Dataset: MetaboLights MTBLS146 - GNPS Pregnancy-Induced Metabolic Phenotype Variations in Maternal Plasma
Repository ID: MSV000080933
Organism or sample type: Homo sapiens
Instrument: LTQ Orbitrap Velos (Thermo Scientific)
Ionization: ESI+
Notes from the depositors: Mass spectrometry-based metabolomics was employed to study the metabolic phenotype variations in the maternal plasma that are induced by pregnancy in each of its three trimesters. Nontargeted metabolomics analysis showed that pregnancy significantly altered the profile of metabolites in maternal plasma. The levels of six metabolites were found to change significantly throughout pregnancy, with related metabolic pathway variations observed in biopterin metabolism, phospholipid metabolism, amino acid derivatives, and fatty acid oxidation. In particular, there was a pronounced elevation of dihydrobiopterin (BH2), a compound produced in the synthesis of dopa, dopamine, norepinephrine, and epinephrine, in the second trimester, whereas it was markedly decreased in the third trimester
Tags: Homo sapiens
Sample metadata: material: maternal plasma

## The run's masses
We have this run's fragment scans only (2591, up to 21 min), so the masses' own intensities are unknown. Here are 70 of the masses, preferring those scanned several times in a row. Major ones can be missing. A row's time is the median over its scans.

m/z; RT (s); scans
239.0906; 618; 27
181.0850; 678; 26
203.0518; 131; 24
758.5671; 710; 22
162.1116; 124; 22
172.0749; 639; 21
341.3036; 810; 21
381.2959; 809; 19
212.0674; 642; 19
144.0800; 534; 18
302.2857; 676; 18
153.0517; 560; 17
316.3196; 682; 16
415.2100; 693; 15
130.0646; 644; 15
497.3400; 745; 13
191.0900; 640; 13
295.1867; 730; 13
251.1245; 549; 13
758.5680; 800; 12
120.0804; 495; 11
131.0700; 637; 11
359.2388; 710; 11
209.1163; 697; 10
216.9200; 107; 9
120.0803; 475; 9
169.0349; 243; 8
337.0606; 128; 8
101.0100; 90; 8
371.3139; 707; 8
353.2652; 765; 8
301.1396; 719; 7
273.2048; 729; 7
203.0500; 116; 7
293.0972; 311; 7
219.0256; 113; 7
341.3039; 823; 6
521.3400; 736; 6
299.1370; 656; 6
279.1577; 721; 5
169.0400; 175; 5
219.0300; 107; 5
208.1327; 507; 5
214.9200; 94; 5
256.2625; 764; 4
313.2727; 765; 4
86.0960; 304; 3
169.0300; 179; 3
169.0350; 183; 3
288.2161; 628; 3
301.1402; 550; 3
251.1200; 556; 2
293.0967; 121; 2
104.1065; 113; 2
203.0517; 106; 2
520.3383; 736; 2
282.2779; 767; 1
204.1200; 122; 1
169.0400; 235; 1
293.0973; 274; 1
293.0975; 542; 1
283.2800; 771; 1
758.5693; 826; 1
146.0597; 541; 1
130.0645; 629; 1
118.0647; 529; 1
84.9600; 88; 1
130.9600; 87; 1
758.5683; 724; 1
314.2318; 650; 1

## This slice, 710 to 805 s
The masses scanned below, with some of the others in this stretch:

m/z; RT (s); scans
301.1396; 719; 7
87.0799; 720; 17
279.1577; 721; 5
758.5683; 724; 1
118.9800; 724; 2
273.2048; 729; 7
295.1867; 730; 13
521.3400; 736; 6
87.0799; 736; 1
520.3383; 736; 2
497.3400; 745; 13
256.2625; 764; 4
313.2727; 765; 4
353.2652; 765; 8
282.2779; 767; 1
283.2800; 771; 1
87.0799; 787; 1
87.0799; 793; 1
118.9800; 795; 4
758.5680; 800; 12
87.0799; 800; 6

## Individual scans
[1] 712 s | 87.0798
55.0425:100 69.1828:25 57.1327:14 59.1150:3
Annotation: Best ion formula, uncertain: C5H11O+. This scan alone may not settle the call. Much of the strong signal is not assigned to this ion.

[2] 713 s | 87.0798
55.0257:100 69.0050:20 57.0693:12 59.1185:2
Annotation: Best ion formula, uncertain: C5H11O+. This scan alone may not settle the call. Much of the strong signal is not assigned to this ion.

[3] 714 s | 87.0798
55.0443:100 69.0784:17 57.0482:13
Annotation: Best ion formula, uncertain: C5H11O+. This scan alone may not settle the call. Much of the strong signal is not assigned to this ion.

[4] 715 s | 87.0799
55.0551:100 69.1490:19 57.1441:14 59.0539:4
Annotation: Best ion formula, uncertain: C5H11O+.
Structure candidates for C5H10O [M+H]+, most likely first: 2-methylbutanal, CCC(C)C=O 0.25; Methyl isopropyl ketone, CC(=O)C(C)C 0.04; 2-Pentanone, CCCC(C)=O 0.03; something else 0.68
Peaks: 55.0551: C4H7+

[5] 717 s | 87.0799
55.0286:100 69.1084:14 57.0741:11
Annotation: Best ion formula, uncertain: C5H11O+. This scan alone may not settle the call. Much of the strong signal is not assigned to this ion.

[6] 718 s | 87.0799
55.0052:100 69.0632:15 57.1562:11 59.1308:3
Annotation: Best ion formula, uncertain: C5H11O+. This scan alone may not settle the call. Much of the strong signal is not assigned to this ion.

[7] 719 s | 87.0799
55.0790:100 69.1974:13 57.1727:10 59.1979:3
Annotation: Best ion formula, uncertain: C5H11O+. This scan alone may not settle the call. Much of the strong signal is not assigned to this ion.

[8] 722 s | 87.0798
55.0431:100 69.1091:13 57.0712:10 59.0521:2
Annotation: Ion formula C5H11O+; adduct and structure open. This scan alone may not settle the call. Much of the strong signal is not assigned to this ion.

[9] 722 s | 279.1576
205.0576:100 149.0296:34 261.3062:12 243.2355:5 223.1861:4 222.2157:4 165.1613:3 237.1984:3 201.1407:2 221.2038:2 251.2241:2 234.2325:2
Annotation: Ion formula C16H23O4+; adduct and structure open. This scan alone may not settle the call. Much of the strong signal is not assigned to this ion.

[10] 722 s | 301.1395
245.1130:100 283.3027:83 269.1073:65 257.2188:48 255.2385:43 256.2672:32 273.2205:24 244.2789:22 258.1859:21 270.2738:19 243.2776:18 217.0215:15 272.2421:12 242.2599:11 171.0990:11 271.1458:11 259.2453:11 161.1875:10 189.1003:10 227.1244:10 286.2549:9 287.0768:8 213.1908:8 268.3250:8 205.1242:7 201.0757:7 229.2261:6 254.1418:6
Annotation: Best ion formula, uncertain: C16H22NaO4+. This ion alone may not settle the call. Much of the strong signal is not assigned to this ion.

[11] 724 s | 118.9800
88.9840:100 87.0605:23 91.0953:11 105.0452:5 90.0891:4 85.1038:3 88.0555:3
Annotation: Likely inorganic or metal-containing ion. This scan alone may not settle the call.

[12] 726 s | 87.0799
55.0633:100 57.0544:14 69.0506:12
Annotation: Best ion formula, uncertain: C5H11O+. This scan alone may not settle the call. Much of the strong signal is not assigned to this ion.

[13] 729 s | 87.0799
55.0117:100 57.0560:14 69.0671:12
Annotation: Ion formula C5H11O+; adduct and structure open. This scan alone may not settle the call. Much of the strong signal is not assigned to this ion.

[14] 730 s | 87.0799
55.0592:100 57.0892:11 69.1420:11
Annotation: Ion formula C5H11O+; adduct and structure open. This scan alone may not settle the call. Much of the strong signal is not assigned to this ion.

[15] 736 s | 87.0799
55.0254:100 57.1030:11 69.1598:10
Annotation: Best ion formula, uncertain: C5H11O+. This scan alone may not settle the call. Much of the strong signal is not assigned to this ion.

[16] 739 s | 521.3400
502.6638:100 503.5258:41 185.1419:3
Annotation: Best ion formula, uncertain: C26H51NO7P+. The selected precursor is its M+1 isotope peak.

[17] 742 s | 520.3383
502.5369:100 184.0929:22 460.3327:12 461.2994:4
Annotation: Best ion formula, uncertain: C26H51NO7P+. This scan alone may not settle the call. Much of the strong signal is not assigned to this ion.

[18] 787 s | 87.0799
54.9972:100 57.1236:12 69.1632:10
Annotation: Best ion formula, uncertain: C5H11O+. This scan alone may not settle the call. Much of the strong signal is not assigned to this ion.

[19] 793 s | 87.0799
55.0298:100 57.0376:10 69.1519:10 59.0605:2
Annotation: Ion formula C5H11O+; adduct and structure open. This scan alone may not settle the call. Much of the strong signal is not assigned to this ion.

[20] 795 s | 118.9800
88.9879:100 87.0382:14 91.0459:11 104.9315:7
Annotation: Likely inorganic or metal-containing ion.

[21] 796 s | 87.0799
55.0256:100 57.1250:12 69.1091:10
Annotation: Ion formula C5H11O+; adduct and structure open. This scan alone may not settle the call. Much of the strong signal is not assigned to this ion.

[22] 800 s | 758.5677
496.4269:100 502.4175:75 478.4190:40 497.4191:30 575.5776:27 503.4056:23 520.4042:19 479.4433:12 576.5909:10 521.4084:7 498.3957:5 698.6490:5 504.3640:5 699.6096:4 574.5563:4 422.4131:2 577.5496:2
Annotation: Probably PC 34:2, C42H80NO8P, as [M+H]+. This scan alone may not settle the call.
Peaks: 479.4433: C31H59O3+; 497.4191: C30H57O5+; 498.3957: C25H57NO6P+; 503.4056: C32H55O4+; 575.5776: C39H75O2+

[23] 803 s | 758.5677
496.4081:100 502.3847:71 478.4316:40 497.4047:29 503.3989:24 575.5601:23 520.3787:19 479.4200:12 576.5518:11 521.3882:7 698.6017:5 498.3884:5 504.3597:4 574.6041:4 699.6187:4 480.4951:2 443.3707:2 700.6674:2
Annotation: A weak lead: PC 34:2, C42H80NO8P, [M+H]+. This scan alone may not settle the call.
Peaks: 479.4200: C27H60O4P+; 496.4081: C26H59NO5P+; 498.3884: C25H57NO6P+; 520.3787: C27H55NO6P+

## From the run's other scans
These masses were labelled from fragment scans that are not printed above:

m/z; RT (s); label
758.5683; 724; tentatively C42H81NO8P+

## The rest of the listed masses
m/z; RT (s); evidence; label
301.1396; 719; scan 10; tentatively C16H22NaO4+ (the spectrum may be mixed)
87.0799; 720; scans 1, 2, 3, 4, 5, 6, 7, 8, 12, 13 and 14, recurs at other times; tentatively C5H11O+ (the spectrum may be mixed) (perhaps background, or a peak's tail)
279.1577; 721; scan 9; probably C16H23O4+ (the spectrum may be mixed)
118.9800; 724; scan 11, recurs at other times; probably an inorganic or metal-containing ion (perhaps background, or a peak's tail)
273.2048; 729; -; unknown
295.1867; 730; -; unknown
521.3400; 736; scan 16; perhaps an isotope peak of C26H51NO7P+
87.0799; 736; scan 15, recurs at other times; tentatively C5H11O+ (the spectrum may be mixed) (perhaps background, or a peak's tail)
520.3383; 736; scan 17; tentatively C26H51NO7P+ (the spectrum may be mixed)
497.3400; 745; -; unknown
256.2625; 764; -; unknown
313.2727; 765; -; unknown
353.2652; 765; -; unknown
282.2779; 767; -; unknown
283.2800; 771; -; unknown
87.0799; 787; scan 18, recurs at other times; tentatively C5H11O+ (the spectrum may be mixed) (perhaps background, or a peak's tail)
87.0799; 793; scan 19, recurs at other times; probably C5H11O+ (the spectrum may be mixed) (perhaps background, or a peak's tail)
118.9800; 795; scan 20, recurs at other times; probably an inorganic or metal-containing ion (perhaps background, or a peak's tail)
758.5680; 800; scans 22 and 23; likely PC 34:2, C42H80NO8P [M+H]+
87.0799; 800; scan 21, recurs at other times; probably C5H11O+ (the spectrum may be mixed) (perhaps background, or a peak's tail)